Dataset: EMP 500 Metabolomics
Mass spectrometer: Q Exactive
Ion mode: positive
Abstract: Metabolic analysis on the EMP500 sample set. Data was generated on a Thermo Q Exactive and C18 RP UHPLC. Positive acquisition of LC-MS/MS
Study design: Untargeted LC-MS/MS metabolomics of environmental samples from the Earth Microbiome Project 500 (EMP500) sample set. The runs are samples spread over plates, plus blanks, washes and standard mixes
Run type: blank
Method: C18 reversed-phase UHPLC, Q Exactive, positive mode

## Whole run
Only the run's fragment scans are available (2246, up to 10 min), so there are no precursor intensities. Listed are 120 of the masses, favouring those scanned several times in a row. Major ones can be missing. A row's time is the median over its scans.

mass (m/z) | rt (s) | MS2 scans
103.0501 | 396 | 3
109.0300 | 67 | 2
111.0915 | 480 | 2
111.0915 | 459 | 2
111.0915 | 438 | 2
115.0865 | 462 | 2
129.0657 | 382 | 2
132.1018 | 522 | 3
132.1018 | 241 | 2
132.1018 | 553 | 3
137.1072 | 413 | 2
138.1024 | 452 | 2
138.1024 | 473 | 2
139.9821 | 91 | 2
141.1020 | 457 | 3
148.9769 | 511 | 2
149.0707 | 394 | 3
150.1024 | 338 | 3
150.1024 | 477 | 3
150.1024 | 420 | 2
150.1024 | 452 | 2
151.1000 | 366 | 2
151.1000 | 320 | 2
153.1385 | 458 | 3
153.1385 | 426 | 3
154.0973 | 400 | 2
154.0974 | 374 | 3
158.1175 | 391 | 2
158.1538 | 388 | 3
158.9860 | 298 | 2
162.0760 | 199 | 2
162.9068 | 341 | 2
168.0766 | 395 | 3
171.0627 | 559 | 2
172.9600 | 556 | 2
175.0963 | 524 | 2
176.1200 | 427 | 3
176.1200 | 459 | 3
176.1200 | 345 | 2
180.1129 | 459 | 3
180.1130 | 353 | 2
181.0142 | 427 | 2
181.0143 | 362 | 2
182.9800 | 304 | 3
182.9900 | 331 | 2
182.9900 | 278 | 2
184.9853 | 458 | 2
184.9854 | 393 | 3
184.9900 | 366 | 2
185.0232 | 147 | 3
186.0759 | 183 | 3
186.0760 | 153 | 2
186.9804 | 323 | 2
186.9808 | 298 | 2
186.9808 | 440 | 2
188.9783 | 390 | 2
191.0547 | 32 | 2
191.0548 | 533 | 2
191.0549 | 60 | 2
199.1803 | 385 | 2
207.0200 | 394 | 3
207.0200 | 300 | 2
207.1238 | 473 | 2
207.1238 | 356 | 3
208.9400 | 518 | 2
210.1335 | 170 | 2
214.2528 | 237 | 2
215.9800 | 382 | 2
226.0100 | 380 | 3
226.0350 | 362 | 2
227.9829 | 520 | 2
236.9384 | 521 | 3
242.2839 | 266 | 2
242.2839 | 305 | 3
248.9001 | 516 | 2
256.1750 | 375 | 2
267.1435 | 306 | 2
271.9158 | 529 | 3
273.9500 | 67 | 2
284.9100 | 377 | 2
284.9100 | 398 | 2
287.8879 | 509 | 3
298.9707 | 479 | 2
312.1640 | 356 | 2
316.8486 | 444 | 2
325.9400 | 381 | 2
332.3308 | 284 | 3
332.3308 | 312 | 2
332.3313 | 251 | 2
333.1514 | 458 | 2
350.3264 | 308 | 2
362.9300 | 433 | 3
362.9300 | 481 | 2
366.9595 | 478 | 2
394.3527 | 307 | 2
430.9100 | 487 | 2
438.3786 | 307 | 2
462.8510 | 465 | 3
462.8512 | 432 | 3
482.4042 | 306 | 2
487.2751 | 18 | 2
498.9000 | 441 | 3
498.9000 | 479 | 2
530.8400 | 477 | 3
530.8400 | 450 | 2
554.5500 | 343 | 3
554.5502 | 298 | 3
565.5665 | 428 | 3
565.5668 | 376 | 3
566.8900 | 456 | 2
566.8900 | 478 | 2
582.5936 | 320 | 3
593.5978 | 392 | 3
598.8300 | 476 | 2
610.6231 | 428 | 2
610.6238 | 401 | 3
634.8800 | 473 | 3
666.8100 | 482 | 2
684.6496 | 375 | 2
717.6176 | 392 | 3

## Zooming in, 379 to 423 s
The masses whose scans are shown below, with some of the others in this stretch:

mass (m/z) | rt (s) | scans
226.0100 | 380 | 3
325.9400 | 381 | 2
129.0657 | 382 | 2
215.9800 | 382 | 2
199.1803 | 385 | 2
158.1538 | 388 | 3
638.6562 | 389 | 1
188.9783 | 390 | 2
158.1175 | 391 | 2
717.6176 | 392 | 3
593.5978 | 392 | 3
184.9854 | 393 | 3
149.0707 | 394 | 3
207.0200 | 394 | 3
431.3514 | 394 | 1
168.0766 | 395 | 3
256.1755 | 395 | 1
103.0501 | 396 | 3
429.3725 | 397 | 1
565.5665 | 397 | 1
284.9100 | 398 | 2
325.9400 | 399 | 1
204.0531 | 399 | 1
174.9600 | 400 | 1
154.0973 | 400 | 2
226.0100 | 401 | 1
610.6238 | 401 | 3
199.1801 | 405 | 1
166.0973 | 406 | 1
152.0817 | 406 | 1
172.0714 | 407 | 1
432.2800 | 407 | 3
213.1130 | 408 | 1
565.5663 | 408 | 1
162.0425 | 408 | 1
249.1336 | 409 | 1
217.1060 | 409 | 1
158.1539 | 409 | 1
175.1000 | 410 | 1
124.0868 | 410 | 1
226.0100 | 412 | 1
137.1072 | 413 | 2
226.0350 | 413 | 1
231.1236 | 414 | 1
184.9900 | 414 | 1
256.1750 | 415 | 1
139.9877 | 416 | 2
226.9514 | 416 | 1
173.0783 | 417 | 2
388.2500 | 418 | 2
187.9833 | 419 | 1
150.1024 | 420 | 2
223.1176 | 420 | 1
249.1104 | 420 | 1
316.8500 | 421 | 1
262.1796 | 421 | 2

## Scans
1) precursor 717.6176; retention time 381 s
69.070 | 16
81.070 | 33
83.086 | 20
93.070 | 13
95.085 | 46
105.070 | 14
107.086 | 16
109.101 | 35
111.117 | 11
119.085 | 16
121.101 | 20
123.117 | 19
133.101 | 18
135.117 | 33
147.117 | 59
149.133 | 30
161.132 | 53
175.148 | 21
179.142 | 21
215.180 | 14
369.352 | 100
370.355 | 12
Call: Candidate ion formulas, none certain: C49H81O3+, score 0.54. Top candidate: [M+H]+ of C49H80O3. If C49H81O3+: assigned product ions: 369.352 C27H45+, 215.180 C16H23+, 179.142 C12H19O+, 175.148 C13H19+, 161.132 C12H17+, 149.133 C11H17+, 147.117 C11H15+, 135.117 C10H15+, 133.101 C10H13+, 123.117 C9H15+, 121.101 C9H13+, 119.085 C9H11+, 111.117 C8H15+, 109.101 C8H13+, 107.086 C8H11+, 105.070 C8H9+, 95.085 C7H11+, 93.070 C7H9+, 83.086 C6H11+, 81.070 C6H9+, 69.070 C5H9+. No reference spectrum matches.

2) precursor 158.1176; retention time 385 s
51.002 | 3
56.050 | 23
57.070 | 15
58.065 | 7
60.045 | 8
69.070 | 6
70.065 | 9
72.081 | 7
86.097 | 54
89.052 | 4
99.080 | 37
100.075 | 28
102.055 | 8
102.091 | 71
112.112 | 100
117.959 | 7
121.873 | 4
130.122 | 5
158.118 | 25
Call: Ion C8H16NO2+, likely [M+H]+ of C8H15NO2; structure open.
Annotated peaks:
- 158.118 precursor
- 130.122 C7H16NO+
- 112.112 C7H14N+
- 102.091 C5H12NO+
- 102.055 C4H8NO2+
- 100.075 C5H10NO+
- 99.080 C6H11O+
- 86.097 C5H12N+
- 72.081 C4H10N+
- 70.065 C4H8N+
- 69.070 C5H9+
- 60.045 C2H6NO+
- 58.065 C3H8N+
- 57.070 C4H9+
- 56.050 C3H6N+

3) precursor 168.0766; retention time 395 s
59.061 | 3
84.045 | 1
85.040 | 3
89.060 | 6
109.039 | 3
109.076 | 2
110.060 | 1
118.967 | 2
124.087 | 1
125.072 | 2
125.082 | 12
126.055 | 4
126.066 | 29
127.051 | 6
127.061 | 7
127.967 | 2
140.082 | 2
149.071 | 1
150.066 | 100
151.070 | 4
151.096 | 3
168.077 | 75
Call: Ion C7H10N3O2+, likely [M+H]+ of C7H9N3O2; structure open.
Chance of each structure for C7H9N3O2 [M+H]+:
- N-(6-methoxypyrimidin-4-yl)acetamide, COc1cc(NC(C)=O)ncn1 0.06
- CC(=O)c1c(N)nc(C)[nH]c1=O (in silico) 0.04
- N-(2-methyl-6-oxo-1H-pyrimidin-4-yl)acetamide, CC(=O)Nc1cc(=O)[nH]c(C)n1 (in silico) 0.03
- none of these 0.87
Annotated peaks:
- 168.077 precursor
- 150.066 C7H8N3O+
- 127.051 C5H7N2O2+
- 126.066 C5H8N3O+

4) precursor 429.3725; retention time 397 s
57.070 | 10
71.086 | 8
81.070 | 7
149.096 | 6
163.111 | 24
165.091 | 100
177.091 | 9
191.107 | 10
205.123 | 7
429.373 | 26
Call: Ion formula C29H49O2+; adduct and structure open. Class: Prenol lipids.
Chance of each structure for C29H48O2 [M+H]+:
- Cc1c(C)c2c(c(C)c1O)CCC(C)(C=CCC(C)CCCC(C)CCCC(C)C)O2 0.26
- none of these 0.74
Annotated peaks:
- 429.373 precursor
- 191.107 C12H15O2+
- 177.091 C11H13O2+
- 165.091 C10H13O2+
- 163.111 C11H15O+
- 149.096 C10H13O+
- 81.070 C6H9+
- 71.086 C5H11+
- 57.070 C4H9+

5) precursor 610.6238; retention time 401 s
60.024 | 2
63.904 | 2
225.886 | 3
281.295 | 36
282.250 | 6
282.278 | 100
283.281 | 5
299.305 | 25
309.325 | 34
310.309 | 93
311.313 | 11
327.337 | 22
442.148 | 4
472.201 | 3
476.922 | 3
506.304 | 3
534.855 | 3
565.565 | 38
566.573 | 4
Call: Ion formula C38H80N3O2+; adduct and structure open. This ion alone may not settle the call.
Annotated peaks:
- 565.565 C36H73N2O2+
- 327.337 C20H43N2O+
- 299.305 C18H39N2O+
- 282.278 C18H36NO+
- 281.295 C18H37N2+

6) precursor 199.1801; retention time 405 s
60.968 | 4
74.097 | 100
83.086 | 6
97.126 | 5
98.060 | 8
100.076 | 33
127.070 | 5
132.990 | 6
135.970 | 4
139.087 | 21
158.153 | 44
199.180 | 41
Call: Ion formula C11H23N2O+; adduct and structure open.
Annotated peaks:
- 199.180 precursor
- 158.153 C9H20NO+
- 100.076 C5H10NO+
- 98.060 C5H8NO+
- 83.086 C6H11+
- 74.097 C4H12N+

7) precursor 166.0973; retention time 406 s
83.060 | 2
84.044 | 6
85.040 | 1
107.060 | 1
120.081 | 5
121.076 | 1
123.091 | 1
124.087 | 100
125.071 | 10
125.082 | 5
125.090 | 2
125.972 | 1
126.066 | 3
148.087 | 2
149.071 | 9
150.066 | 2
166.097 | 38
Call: Ion C8H12N3O+, likely [M+H]+ of C8H11N3O; structure open.
Chance of each structure for C8H11N3O [M+H]+:
- N-(2,5-dimethylpyrimidin-4-yl)acetamide, CC(=O)Nc1nc(C)ncc1C (in silico) 0.09
- CC(=O)Nc1cnc(C)nc1C (in silico) 0.04
- CC(=O)Nc1nc(C)cnc1C (in silico) 0.04
- none of these 0.83
Annotated peaks:
- 166.097 precursor
- 149.071 C8H9N2O+
- 125.071 C6H9N2O+
- 124.087 C6H10N3+
- 84.044 C4H6NO+

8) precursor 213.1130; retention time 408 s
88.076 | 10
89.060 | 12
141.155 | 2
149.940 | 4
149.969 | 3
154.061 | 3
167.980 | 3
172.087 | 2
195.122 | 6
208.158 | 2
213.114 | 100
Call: Reads as inorganic or metal-containing ion. A better scan would help confirm this.

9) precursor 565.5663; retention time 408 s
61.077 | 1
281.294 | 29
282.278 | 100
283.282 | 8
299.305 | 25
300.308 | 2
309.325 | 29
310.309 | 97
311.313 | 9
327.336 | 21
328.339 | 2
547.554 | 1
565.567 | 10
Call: Likely N-[2-(hexadecanoylamino)ethyl]octadecanamide, CCCCCCCCCCCCCCCCCC(=O)NCCNC(=O)CCCCCCCCCCCCCCC or a close isomer (C36H72N2O2, [M+H]+). Class: Fatty Acyls.
Annotated peaks:
- 565.567 precursor
- 327.336 C20H43N2O+
- 309.325 C20H41N2+
- 299.305 C18H39N2O+
- 282.278 C18H36NO+
- 281.294 C18H37N2+

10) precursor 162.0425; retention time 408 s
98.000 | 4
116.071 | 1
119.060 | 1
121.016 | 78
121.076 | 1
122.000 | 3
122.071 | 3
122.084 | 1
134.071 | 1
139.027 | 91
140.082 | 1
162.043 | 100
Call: Ion formula C6H9KN3+; adduct and structure open. This ion alone may not settle the call.

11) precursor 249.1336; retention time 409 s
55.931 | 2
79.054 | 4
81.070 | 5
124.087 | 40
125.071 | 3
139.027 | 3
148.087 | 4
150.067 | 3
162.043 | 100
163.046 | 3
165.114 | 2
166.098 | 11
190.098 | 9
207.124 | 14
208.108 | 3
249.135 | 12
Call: Tentative composition C12H17N4O2+. This ion alone may not settle the call.
Annotated peaks:
- 249.135 precursor
- 207.124 C10H15N4O+
- 190.098 C10H12N3O+
- 166.098 C8H12N3O+
- 162.043 C8H6N2O2+•
- 124.087 C6H10N3+
- 81.070 C6H9+

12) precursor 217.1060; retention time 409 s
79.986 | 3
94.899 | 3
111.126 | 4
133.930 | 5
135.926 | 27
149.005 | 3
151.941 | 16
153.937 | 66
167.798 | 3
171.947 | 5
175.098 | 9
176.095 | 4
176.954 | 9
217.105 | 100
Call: Reads as inorganic or metal-containing ion.

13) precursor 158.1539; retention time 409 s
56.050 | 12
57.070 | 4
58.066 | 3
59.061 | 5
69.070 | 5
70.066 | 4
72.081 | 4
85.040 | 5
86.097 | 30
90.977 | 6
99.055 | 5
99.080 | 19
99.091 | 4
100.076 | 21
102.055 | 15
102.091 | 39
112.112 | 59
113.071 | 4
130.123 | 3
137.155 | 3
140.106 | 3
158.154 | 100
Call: Ion C9H20NO+, likely [M+H]+ of C9H19NO; structure open.
Annotated peaks:
- 158.154 precursor
- 130.123 C7H16NO+
- 112.112 C7H14N+
- 102.091 C5H12NO+
- 100.076 C5H10NO+
- 99.080 C6H11O+
- 86.097 C5H12N+
- 72.081 C4H10N+
- 70.066 C4H8N+
- 69.070 C5H9+
- 58.066 C3H8N+
- 57.070 C4H9+
- 56.050 C3H6N+

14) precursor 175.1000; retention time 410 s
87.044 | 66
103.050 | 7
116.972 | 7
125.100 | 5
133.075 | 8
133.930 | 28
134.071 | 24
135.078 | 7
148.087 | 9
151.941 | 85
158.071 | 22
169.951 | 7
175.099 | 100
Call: No formula scored well. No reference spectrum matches.

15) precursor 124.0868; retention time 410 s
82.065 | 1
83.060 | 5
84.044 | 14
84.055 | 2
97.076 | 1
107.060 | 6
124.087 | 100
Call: Ion formula C6H10N3+; adduct and structure open.

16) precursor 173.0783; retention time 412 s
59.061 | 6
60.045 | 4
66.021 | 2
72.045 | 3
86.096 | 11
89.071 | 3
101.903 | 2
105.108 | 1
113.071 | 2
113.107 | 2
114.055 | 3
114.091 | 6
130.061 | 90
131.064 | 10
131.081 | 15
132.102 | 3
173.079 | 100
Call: By mass alone: 131.081 C5H11N2O2+. No formula scored well. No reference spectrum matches.

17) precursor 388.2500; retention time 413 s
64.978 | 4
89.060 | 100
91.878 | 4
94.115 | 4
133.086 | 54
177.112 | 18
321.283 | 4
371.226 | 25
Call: By mass alone: 133.086 C6H13O3+, 89.060 C4H9O2+. Often a marker: 133.086 (polyethylene glycol unit), 89.060 (polyethylene glycol unit); isomers are possible. Candidate ion formulas, none certain: C20H38NO4S+, score 0.81. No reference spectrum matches.

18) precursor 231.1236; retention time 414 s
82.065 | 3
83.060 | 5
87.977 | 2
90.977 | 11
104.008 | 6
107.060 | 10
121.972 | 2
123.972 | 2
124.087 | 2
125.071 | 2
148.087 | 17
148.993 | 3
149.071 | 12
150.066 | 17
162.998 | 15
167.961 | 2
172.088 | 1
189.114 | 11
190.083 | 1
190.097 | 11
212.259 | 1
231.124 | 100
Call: Ion formula C12H15N4O+; adduct and structure open. A better scan would help confirm this.
Annotated peaks:
- 231.124 precursor
- 190.097 C10H12N3O+
- 189.114 C10H13N4+
- 150.066 C7H8N3O+
- 149.071 C8H9N2O+
- 148.087 C8H10N3+
- 125.071 C6H9N2O+
- 124.087 C6H10N3+
- 107.060 C6H7N2+
- 83.060 C4H7N2+
- 82.065 C5H8N+

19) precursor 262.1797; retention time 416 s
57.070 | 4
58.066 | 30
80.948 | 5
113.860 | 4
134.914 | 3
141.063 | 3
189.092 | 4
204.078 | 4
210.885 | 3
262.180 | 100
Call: Ion C16H24NO2+, likely [M+H]+ of C16H23NO2; structure open.
Annotated peaks:
- 262.180 precursor
- 189.092 C12H13O2+
- 58.066 C3H8N+
- 57.070 C4H9+

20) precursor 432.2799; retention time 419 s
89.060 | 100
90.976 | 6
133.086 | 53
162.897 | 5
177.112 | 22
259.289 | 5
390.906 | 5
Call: Likely Nonaethylene glycol, OCCOCCOCCOCCOCCOCCOCCOCCOCCO (C18H38O10, [M+NH4]+). Class: Organooxygen compounds.
Chance of each structure for C18H38O10 [M+NH4]+:
- Nonaethylene glycol, OCCOCCOCCOCCOCCOCCOCCOCCOCCO 0.86
- none of these 0.14
Annotated peaks:
- 177.112 C8H17O4+ from *CCOCCOCCOCCO
- 133.086 C6H13O3+ from *CCOCCOCCO
- 89.060 C4H9O2+ from *CCOCCO

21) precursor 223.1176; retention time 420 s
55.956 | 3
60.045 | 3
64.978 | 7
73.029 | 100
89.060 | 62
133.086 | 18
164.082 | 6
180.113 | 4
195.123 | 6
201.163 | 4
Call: Tentatively 2-[2-[2-(2-hydroxyethoxy)ethoxy]ethoxy]ethyl formate, O=COCCOCCOCCOCCO (C9H18O6, [M+H]+). Class: Carboxylic acids and derivatives.
Chance of each structure for C9H18O6 [M+H]+:
- 2-[2-[2-(2-hydroxyethoxy)ethoxy]ethoxy]ethyl formate, O=COCCOCCOCCOCCO 0.54
- none of these 0.46
Annotated peaks:
- 195.123 C8H19O5+
- 133.086 C6H13O3+
- 89.060 C4H9O2+
- 73.029 C3H5O2+

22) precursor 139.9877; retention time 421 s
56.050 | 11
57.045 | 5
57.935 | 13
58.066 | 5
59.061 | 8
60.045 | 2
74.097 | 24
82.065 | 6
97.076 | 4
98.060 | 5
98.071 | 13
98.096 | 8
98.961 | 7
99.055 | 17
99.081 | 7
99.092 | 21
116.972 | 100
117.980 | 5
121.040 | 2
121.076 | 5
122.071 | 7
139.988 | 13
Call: Probably not a sample metabolite as such: nickel adduct ion, NiC4H6N2+.

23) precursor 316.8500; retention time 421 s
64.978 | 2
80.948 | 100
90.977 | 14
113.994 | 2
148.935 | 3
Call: Reads as inorganic or metal-containing ion.

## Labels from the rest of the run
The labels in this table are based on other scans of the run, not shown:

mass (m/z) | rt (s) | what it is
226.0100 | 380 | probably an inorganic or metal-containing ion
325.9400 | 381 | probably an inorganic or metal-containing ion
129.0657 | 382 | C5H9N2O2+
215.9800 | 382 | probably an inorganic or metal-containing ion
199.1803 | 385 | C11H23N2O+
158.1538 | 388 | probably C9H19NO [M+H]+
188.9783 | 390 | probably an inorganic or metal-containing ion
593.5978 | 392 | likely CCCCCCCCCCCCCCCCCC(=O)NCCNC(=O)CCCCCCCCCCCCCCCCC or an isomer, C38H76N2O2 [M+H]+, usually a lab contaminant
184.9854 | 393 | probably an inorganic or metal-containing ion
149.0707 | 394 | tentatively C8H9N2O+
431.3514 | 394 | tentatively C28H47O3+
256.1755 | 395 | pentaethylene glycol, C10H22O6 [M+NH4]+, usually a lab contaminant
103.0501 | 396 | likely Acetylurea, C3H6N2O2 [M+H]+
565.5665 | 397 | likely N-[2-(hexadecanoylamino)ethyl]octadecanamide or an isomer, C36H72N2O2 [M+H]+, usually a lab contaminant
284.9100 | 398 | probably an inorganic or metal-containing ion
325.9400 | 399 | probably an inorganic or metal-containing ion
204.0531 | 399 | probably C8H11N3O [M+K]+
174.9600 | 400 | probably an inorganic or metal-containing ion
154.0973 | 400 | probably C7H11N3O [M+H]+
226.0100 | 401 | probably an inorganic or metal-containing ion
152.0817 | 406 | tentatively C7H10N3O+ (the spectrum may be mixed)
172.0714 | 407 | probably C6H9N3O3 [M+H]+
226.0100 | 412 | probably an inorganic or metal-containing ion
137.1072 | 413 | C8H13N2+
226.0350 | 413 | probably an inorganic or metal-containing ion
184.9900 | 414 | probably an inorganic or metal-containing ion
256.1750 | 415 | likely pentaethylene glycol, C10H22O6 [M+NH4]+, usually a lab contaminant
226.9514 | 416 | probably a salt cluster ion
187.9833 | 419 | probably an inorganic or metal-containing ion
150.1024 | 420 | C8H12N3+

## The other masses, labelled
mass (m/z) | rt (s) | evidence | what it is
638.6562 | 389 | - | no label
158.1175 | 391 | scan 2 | probably C8H15NO2 [M+H]+
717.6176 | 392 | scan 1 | no label
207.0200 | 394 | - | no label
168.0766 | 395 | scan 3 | probably C7H9N3O2 [M+H]+
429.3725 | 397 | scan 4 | C29H49O2+
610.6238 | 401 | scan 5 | probably C38H80N3O2+
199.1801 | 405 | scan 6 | C11H23N2O+
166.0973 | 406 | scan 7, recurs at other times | probably C8H11N3O [M+H]+ (perhaps background, or a peak's tail)
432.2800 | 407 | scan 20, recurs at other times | likely Nonaethylene glycol, C18H38O10 [M+NH4]+, usually a lab contaminant (perhaps background, or a peak's tail)
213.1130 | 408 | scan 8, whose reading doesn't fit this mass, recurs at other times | no label (perhaps background, or a peak's tail)
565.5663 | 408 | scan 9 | likely N-[2-(hexadecanoylamino)ethyl]octadecanamide or an isomer, C36H72N2O2 [M+H]+, usually a lab contaminant
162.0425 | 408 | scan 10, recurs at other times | probably C6H9KN3+ (perhaps background, or a peak's tail)
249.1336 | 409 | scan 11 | tentatively C12H17N4O2+
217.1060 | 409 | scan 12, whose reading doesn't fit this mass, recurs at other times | no label (perhaps background, or a peak's tail)
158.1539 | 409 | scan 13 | probably C9H19NO [M+H]+
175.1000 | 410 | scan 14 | no label
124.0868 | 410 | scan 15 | probably C6H10N3+
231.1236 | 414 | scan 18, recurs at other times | probably C12H15N4O+ (perhaps background, or a peak's tail)
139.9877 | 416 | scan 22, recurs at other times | probably a nickel adduct ion (perhaps background, or a peak's tail)
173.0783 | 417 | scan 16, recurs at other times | no label (perhaps background, or a peak's tail)
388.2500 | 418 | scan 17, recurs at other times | no label (perhaps background, or a peak's tail)
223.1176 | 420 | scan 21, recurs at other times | tentatively 2-[2-[2-(2-hydroxyethoxy)ethoxy]ethoxy]ethyl formate, C9H18O6 [M+H]+, usually a lab contaminant (perhaps background, or a peak's tail)
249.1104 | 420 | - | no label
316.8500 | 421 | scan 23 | probably an inorganic or metal-containing ion
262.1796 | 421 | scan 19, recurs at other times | probably C16H23NO2 [M+H]+ (perhaps background, or a peak's tail)